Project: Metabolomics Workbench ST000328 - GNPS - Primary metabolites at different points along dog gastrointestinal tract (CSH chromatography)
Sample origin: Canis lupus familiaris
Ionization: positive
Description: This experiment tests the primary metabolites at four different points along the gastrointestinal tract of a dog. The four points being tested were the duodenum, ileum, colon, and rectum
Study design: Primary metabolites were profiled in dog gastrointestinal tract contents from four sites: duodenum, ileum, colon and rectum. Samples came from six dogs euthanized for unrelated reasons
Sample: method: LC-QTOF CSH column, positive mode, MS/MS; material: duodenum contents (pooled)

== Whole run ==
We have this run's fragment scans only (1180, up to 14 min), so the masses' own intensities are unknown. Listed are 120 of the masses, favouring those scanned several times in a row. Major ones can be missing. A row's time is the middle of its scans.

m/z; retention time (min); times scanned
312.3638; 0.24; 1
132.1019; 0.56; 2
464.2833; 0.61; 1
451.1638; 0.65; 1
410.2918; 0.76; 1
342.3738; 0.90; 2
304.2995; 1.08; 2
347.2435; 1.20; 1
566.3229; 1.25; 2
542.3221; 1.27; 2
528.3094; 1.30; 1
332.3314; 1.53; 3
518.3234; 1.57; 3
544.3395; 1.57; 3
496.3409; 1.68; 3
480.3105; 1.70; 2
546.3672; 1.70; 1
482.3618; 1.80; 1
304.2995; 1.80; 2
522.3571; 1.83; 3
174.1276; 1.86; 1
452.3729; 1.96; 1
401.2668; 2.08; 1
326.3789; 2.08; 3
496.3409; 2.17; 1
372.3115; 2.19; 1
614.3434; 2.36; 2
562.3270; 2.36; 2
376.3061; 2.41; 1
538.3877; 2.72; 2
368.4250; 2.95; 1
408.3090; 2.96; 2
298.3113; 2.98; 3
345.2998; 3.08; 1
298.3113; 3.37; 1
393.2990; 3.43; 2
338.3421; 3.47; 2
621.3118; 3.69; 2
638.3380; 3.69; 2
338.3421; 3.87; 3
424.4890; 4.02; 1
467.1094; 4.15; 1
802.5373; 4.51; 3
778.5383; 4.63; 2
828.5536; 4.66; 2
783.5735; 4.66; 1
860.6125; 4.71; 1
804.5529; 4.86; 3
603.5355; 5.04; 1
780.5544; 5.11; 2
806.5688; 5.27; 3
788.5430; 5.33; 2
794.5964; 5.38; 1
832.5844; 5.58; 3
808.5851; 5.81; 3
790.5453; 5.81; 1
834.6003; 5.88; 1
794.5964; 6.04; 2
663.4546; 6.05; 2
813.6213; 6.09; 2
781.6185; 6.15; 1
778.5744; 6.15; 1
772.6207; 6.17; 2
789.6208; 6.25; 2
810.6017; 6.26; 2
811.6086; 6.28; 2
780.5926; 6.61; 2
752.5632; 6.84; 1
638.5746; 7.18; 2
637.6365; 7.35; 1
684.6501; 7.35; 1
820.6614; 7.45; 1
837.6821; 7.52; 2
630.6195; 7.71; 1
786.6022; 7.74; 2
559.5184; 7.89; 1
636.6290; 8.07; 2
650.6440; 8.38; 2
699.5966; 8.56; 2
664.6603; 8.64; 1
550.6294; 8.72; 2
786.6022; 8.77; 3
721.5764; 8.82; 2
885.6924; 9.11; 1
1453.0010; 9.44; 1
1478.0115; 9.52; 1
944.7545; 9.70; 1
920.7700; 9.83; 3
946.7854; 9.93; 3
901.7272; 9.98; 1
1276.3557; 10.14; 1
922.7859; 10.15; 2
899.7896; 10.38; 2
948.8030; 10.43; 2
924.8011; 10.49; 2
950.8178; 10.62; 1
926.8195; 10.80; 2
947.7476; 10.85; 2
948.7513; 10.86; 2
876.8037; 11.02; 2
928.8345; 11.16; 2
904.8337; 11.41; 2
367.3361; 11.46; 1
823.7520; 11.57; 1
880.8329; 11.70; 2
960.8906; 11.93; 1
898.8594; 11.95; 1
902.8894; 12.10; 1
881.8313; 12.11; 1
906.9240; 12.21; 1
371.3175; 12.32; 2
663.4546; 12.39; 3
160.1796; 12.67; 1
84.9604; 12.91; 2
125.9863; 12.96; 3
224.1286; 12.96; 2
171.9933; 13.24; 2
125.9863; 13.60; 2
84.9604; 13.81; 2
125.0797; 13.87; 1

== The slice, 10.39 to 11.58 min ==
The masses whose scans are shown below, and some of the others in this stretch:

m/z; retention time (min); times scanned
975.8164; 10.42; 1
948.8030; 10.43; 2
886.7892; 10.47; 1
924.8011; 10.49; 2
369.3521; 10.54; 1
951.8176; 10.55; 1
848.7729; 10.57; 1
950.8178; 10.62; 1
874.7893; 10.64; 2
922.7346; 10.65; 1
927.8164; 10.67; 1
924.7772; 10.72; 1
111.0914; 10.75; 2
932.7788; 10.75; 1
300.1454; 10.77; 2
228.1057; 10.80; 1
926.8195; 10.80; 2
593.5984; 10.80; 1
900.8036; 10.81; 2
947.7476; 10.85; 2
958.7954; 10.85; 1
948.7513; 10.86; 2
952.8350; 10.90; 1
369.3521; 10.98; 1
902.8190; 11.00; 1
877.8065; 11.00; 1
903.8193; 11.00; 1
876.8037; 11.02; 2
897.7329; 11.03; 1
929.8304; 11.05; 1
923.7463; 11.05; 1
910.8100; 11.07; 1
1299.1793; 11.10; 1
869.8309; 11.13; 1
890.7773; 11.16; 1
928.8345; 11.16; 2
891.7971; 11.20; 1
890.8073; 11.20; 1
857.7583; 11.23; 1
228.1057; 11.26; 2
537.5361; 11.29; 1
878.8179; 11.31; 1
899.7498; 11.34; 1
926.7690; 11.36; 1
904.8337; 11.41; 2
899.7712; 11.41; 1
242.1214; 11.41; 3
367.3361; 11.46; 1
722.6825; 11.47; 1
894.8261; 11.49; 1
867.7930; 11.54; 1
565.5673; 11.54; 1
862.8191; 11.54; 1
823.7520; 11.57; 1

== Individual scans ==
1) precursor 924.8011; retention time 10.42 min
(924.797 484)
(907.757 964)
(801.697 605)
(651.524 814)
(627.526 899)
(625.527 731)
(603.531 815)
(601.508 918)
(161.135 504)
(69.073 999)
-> Best ion formula, uncertain: C59H106NO6+.

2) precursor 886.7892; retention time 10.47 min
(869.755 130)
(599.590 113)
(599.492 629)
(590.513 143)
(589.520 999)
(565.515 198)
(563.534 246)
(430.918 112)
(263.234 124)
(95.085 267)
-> Ion formula C56H104NO6+; adduct and structure open. (p = 0.99). Class: Glycerolipids.
Fragment ions:
- 95.085 = C7H11+
- 589.520 = C38H69O4+
- 590.513 = C37H68NO4+
- 599.492 = C38H65NO4+•
- 869.755 = C56H101O6+ (loss of NH3)

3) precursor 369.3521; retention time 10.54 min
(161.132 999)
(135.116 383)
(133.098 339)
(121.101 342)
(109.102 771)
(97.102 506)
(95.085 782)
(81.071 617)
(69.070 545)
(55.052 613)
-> Ion formula C27H45+; adduct and structure open. (p = 1.00). Class: Steroids and steroid derivatives.
Fragment ions:
- 69.070 = C5H9+
- 81.071 = C6H9+
- 95.085 = C7H11+
- 97.102 = C7H13+
- 109.102 = C8H13+
- 121.101 = C9H13+
- 135.116 = C10H15+
- 161.132 = C12H17+

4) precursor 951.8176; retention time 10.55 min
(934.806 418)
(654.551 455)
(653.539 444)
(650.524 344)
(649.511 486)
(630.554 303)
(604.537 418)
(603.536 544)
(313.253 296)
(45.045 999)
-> Best ion formula, uncertain: C61H108NO6+. What was isolated is the M+1 isotope of that ion.

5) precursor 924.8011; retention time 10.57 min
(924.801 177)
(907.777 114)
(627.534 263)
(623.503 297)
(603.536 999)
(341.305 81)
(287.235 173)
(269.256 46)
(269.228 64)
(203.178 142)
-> triacylglycerol; TG 56:6; C59H102O6; [M+NH4]+.
Fragment ions:
- 203.178 = C15H23+
- 269.228 = C20H29+
- 287.235 = C20H31O+
- 341.305 = C21H41O3+
- 603.536 = C39H71O4+
- 623.503 = C41H67O4+
- 627.534 = C41H71O4+
- 907.777 = C59H103O6+ (loss of NH3)
- 924.801 = C59H106NO6+ (precursor)

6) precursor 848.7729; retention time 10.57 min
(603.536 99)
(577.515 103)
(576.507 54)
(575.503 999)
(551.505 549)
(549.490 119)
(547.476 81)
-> Level 3: TG 50:2 | C53H98O6 | [M+NH4]+.
Fragment ions:
- 549.490 = C35H65O4+
- 551.505 = C35H67O4+
- 575.503 = C37H67O4+
- 603.536 = C39H71O4+

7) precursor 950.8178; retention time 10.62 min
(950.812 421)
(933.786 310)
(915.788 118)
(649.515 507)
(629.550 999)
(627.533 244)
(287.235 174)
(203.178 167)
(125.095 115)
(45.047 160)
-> [M+NH4]+ of TG 58:7, C61H104O6 (rule-based lipid annotation).
Fragment ions:
- 203.178 = C15H23+
- 627.533 = C41H71O4+
- 629.550 = C41H73O4+
- 649.515 = C43H69O4+
- 933.786 = C61H105O6+ (loss of NH3)
- 950.812 = C61H108NO6+ (precursor)

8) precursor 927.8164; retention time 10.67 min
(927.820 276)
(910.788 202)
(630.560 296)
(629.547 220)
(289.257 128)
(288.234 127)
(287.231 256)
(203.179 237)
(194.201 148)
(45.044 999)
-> Best ion formula, uncertain: C59H108NO6+. What was isolated is the M+1 isotope of that ion.

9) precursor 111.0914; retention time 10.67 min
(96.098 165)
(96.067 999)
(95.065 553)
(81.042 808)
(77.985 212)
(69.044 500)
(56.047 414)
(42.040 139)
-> Best ion formula, uncertain: C6H11N2+. Much of the strong signal is not assigned to this ion.

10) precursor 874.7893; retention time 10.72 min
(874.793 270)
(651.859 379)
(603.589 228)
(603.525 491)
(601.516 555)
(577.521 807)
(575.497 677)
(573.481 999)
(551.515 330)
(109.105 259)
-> Ion formula C55H104NO6+; adduct and structure open.

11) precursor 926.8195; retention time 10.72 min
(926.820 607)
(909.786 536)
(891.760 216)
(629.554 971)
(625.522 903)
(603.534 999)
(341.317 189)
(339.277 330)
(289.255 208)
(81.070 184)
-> Ion formula C59H108NO6+; adduct and structure open. (p = 1.00). Class: Glycerolipids.
Fragment ions:
- 81.070 = C6H9+
- 603.534 = C39H71O4+
- 625.522 = C41H69O4+
- 629.554 = C41H73O4+
- 909.786 = C59H105O6+ (loss of NH3)
- 926.820 = C59H108NO6+ (precursor)

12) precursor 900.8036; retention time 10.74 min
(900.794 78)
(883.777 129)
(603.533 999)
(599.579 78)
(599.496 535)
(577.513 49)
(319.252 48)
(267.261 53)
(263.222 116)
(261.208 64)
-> Ion C57H106NO6+, likely [M+NH4]+ of C57H102O6; structure open. (p = 0.99). Class: Glycerolipids.
Fragment ions:
- 261.208 = C14H29O4+
- 263.222 = C14H31O4+
- 599.579 = C41H75O2+
- 603.533 = C39H71O4+
- 883.777 = C57H103O6+ (loss of NH3)
- 900.794 = C57H106NO6+ (precursor)

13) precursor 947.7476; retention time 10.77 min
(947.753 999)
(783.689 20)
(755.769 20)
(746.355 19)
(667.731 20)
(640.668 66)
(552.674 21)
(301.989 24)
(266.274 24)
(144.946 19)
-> Best ion formula, uncertain: C59H104KO6+. Another ion of the same compound would help confirm this.

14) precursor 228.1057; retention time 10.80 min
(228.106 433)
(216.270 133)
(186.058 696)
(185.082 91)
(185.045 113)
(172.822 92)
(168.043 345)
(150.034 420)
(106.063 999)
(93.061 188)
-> Best ion formula, uncertain: C11H18NO2S+. The call may need more than this one scan. Much of the strong signal is not assigned to this ion.

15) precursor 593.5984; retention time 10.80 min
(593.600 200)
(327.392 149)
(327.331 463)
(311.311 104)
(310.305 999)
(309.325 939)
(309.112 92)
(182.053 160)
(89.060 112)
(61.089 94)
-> Best ion formula, uncertain: C38H77N2O2+. The call may need more than this one scan. Much of the strong signal is not assigned to this ion.

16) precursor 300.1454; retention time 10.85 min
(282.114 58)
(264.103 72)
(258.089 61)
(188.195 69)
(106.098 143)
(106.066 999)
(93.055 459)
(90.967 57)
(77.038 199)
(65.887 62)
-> Low-mass fragments fit 106.098 C3H12N3O+, 93.055 C3H9O3+, 77.038 C6H5+.

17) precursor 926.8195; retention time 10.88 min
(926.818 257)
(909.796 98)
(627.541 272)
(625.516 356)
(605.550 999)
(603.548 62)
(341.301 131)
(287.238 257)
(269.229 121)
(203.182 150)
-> Ion formula C59H108NO6+; adduct and structure open. (p = 0.99). Class: Glycerolipids.
Fragment ions:
- 287.238 = C20H31O+
- 605.550 = C39H73O4+
- 625.516 = C41H69O4+
- 909.796 = C59H105O6+ (loss of NH3)
- 926.818 = C59H108NO6+ (precursor)

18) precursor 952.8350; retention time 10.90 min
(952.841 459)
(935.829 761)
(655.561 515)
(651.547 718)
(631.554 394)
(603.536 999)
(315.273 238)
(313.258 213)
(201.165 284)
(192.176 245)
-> Ion formula C61H110NO6+; adduct and structure open. (p = 0.97). Class: Glycerolipids.
Fragment ions:
- 201.165 = C15H21+
- 603.536 = C39H71O4+
- 631.554 = C40H73NO4+•
- 651.547 = C39H73NO6+•
- 935.829 = C61H109NO5+•
- 952.841 = C61H110NO6+ (precursor)

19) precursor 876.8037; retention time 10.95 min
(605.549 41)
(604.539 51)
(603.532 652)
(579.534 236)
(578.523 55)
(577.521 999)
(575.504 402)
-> triacylglycerol; TG 52:2; C55H102O6; [M+NH4]+. Sum composition; the individual chains are not resolved.
Fragment ions:
- 575.504 = C37H67O4+
- 577.521 = C37H69O4+
- 579.534 = C37H71O4+
- 603.532 = C39H71O4+
- 605.549 = C39H73O4+

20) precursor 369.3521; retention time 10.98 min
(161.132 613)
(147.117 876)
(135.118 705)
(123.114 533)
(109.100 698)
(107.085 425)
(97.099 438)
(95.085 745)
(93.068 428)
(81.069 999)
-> Ion formula C27H45+; adduct and structure open. (p = 1.00). Class: Steroids and steroid derivatives.
Fragment ions:
- 95.085 = C7H11+
- 107.085 = C8H11+
- 109.100 = C8H13+
- 135.118 = C10H15+
- 147.117 = C11H15+
- 161.132 = C12H17+
Candidates, with the chance of each:
- 0.18 Cholestan-3-One, CC(C)CCCC(C)C1CCC2C3CCC4CC(=O)CCC4(C)C3CCC12C as [M+H-H2O]+
- 0.07 5-beta-cholestan-3-beta,6-beta-diol, CC(C)CCCC(C)C1CCC2C3CC(O)C4CC(O)CCC4(C)C3CCC12C as [M+H-2H2O]+
- 0.06 5beta-cholestane-3alpha,7alpha-diol, CC(C)CCCC(C)C1CCC2C3C(O)CC4CC(O)CCC4(C)C3CCC12C as [M+H-2H2O]+
- 0.06 5alpha-Hydroxycholesterol, CC(C)CCCC(C)C1CCC2C3CCC4(O)CC(O)CCC4(C)C3CCC12C as [M+H-2H2O]+
- 0.05 CC(C)CCCC(C)C1CCC2C3CCC4CC(O)CC(O)C4(C)C3CCC12C as [M+H-2H2O]+
- 0.58 other

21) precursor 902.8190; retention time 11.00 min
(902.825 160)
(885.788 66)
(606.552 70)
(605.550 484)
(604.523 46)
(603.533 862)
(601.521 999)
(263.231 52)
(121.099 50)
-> [M+NH4]+ of TG 54:3, C57H104O6 (rule-based lipid annotation).
Fragment ions:
- 601.521 = C39H69O4+
- 603.533 = C39H71O4+
- 605.550 = C39H73O4+
- 885.788 = C57H105O6+ (loss of NH3)
- 902.825 = C57H108NO6+ (precursor)

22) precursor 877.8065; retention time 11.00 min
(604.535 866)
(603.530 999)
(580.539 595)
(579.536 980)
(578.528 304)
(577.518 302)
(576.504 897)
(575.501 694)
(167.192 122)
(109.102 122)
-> Ion formula C55H106NO6+; adduct and structure open. (p = 0.96) Class: Glycerolipids. What was isolated is the M+1 isotope of that ion.

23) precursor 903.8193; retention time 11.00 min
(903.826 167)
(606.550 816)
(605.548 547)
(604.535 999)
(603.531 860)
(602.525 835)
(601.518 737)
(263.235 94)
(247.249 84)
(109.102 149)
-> Ion formula C57H108NO6+; adduct and structure open. What was isolated is the M+1 isotope of that ion.

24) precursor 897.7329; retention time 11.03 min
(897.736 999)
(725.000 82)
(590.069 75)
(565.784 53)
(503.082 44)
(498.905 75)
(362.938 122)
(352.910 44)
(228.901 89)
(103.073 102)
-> Elutes with scan 19, and the two masses fit one molecule, C55H102O6, as [M+NH4]+ there and [M+K]+ here. The ion is then C55H102KO6+.

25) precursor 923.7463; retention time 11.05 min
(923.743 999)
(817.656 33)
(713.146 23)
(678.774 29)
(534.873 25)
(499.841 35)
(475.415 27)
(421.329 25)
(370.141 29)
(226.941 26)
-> Comes out with scan 21, and the two masses fit one molecule, C57H104O6, as [M+NH4]+ there and [M+K]+ here. So this ion is probably C57H104KO6+.

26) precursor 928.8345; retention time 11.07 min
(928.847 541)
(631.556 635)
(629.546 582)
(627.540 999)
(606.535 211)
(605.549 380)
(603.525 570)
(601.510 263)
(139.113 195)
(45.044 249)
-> Ion formula C59H110NO6+; adduct and structure open. (p = 0.99). Class: Glycerolipids.
Fragment ions:
- 601.510 = C38H67NO4+•
- 603.525 = C38H69NO4+•
- 605.549 = C39H73O4+
- 631.556 = C40H73NO4+•

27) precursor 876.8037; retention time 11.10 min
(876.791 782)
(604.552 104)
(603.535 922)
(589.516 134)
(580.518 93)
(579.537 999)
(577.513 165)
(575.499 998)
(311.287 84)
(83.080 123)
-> triacylglycerol; TG 52:2; C55H102O6; [M+NH4]+.
Fragment ions:
- 579.537 = C37H71O4+
- 589.516 = C38H69O4+
- 603.535 = C39H71O4+
- 604.552 = C35H74NO6+

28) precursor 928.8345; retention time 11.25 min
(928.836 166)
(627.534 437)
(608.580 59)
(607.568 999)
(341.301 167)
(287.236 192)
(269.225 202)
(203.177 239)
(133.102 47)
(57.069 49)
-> Lipid: TG 56:4 (C59H106O6, [M+NH4]+).
Fragment ions:
- 133.102 = C10H13+
- 269.225 = C20H29+
- 287.236 = C20H31O+
- 607.568 = C39H75O4+
- 608.580 = C42H74NO+
- 627.534 = C41H71O4+
- 928.836 = C59H110NO6+ (precursor)

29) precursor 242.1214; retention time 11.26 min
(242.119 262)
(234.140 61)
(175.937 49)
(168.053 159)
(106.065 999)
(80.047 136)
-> Low-mass fragments fit 106.065 C7H8N+. Ranked ion formulas (unconfirmed): C12H20NO2S+, score 0.24.

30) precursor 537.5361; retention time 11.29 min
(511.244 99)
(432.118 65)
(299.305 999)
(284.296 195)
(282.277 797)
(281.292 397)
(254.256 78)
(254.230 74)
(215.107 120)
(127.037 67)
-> Best ion formula, uncertain: C34H69N2O2+. The call may need more than this one scan.

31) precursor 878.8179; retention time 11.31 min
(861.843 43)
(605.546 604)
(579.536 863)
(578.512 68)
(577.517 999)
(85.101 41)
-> [M+NH4]+ of TG 52:1, C55H104O6 (rule-based lipid annotation).
Fragment ions:
- 85.101 = C6H13+
- 577.517 = C37H69O4+
- 578.512 = C36H68NO4+
- 579.536 = C37H71O4+

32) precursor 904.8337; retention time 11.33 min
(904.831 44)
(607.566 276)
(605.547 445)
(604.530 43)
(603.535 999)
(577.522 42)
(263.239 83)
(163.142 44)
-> Lipid: TG 54:2 (C57H106O6, [M+NH4]+). Only the total of carbons and double bonds is known.
Fragment ions:
- 577.522 = C37H69O4+
- 603.535 = C39H71O4+
- 604.530 = C38H70NO4+
- 607.566 = C39H75O4+
- 904.831 = C57H110NO6+ (precursor)

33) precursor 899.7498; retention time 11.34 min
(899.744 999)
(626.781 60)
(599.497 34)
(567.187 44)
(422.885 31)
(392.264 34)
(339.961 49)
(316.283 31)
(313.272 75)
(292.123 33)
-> Appears at about the same time as scan 31, and the two masses fit one molecule, C55H104O6, as [M+NH4]+ there and [M+K]+ here. That would make the ion C55H104KO6+.

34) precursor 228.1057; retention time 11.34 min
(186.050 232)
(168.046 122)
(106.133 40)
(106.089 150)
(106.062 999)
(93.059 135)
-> Best ion formula, uncertain: C11H18NO2S+. The call may need more than this one scan. Much of the strong signal is not assigned to this ion.

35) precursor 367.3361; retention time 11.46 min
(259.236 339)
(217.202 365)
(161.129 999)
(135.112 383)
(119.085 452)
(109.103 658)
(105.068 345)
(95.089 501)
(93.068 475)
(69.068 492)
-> Best ion formula, uncertain: C27H43+. Much of the strong signal is not assigned to this ion.

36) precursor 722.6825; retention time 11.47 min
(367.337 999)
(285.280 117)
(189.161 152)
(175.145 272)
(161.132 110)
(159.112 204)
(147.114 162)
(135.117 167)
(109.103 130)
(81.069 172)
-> Tentatively CCCCCCCCCC=CC=CCCCCCCCC(=O)OC1CCC2(C)C(=CCC3C2CCC2(C)C(C(C)CCC(C)C(C)C)CCC32)C1 or a related isomer (C49H84O2, [M+NH4]+). (p = 0.52). Class: Steroids and steroid derivatives.
Fragment ions:
- 135.117 = C10H15+
- 161.132 = C12H17+
- 285.280 = C18H37O2+
- 367.337 = C27H43+

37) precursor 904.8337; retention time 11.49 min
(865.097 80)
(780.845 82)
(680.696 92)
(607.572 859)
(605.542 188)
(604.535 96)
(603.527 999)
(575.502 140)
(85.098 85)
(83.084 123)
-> Ion formula C57H110NO6+; adduct and structure open.

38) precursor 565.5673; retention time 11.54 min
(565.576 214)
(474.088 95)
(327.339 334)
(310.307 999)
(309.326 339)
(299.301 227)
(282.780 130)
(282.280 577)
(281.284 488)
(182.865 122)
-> Ion C36H73N2O2+, likely [M+H]+ of C36H72N2O2; structure open. (p = 0.77). Class: Fatty Acyls.
Fragment ions:
- 281.284 = C19H37O+
- 282.280 = C18H36NO+
- 309.326 = C20H41N2+
- 327.339 = C20H43N2O+
Candidates for C36H72N2O2 [M+H]+, with the chance of each:
- 0.34 N-[2-(hexadecanoylamino)ethyl]octadecanamide, CCCCCCCCCCCCCCCCCC(=O)NCCNC(=O)CCCCCCCCCCCCCCC
- 0.20 N-[4-(hexadecanoylamino)butyl]hexadecanamide, CCCCCCCCCCCCCCCC(=O)NCCCCNC(=O)CCCCCCCCCCCCCCC
- 0.46 other

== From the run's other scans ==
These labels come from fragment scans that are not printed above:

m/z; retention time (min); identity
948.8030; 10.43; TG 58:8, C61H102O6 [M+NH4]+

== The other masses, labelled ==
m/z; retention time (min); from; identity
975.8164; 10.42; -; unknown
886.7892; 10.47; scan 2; C56H104NO6+
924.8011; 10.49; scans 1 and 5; TG 56:6, C59H102O6 [M+NH4]+
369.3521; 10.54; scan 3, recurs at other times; C27H45+ (perhaps background, or a peak's tail)
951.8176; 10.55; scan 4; perhaps an isotope peak of C61H108NO6+
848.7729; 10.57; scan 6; TG 50:2, C53H98O6 [M+NH4]+
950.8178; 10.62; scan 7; TG 58:7, C61H104O6 [M+NH4]+
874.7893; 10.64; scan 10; probably C55H104NO6+
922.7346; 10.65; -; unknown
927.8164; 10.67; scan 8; perhaps an isotope peak of C59H108NO6+
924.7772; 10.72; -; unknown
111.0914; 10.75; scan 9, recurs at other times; tentatively C6H11N2+ (the spectrum may be mixed) (perhaps background, or a peak's tail)
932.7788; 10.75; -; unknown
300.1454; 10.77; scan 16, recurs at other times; unknown (perhaps background, or a peak's tail)
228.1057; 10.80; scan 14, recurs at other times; tentatively C11H18NO2S+ (the spectrum may be mixed) (perhaps background, or a peak's tail)
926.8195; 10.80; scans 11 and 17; C59H108NO6+
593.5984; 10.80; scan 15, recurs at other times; tentatively C38H77N2O2+ (the spectrum may be mixed) (perhaps background, or a peak's tail)
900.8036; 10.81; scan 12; probably C57H102O6 [M+NH4]+
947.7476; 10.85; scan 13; tentatively C59H104KO6+
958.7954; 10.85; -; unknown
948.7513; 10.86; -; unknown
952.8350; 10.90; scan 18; C61H110NO6+
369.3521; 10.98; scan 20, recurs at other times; C27H45+ (perhaps background, or a peak's tail)
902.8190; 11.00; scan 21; TG 54:3, C57H104O6 [M+NH4]+
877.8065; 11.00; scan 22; perhaps an isotope peak of C55H106NO6+
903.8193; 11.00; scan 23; perhaps an isotope peak of C57H108NO6+
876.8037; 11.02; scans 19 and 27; TG 52:2, C55H102O6 [M+NH4]+
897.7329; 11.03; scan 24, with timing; probably [M+K]+ of the molecule that gives 876.8037 (TG 52:2)
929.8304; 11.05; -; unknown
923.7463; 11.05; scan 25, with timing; probably [M+K]+ of the molecule that gives 902.8190 (TG 54:3)
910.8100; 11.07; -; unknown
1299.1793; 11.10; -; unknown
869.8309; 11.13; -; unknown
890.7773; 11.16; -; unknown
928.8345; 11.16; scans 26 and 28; TG 56:4, C59H106O6 [M+NH4]+
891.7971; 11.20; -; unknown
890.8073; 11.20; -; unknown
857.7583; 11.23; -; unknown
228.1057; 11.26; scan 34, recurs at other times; tentatively C11H18NO2S+ (the spectrum may be mixed) (perhaps background, or a peak's tail)
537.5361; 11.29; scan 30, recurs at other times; tentatively C34H69N2O2+ (perhaps background, or a peak's tail)
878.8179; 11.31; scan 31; TG 52:1, C55H104O6 [M+NH4]+
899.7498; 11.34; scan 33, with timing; probably [M+K]+ of the molecule that gives 878.8179 (TG 52:1)
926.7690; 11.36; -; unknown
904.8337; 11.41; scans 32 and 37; TG 54:2, C57H106O6 [M+NH4]+
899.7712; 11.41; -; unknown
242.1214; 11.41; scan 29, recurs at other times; unknown (perhaps background, or a peak's tail)
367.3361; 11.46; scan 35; tentatively C27H43+ (the spectrum may be mixed)
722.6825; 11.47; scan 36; tentatively CCCCCCCCCC=CC=CCCCCCCCC(=O)OC1CCC2(C)C(=CCC3C2CCC2(C)C(C(C)CCC(C)C(C)C)CCC32)C1 or an isomer, C49H84O2 [M+NH4]+
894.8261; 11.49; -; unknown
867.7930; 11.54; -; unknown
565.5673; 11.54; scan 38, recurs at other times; probably C36H72N2O2 [M+H]+ (perhaps background, or a peak's tail)
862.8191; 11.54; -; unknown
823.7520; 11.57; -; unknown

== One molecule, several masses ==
- At 11.00 min, 2 masses probably come from one molecule, TG 54:3 (C57H104O6): 902.8190 [M+NH4]+ and 923.7463 [M+K]+.
- At 11.02 min, 2 masses probably come from one molecule, TG 52:2 (C55H102O6): 876.8037 [M+NH4]+ and 897.7329 [M+K]+.
- At 11.31 min, 2 masses probably come from one molecule, TG 52:1 (C55H104O6): 878.8179 [M+NH4]+ and 899.7498 [M+K]+.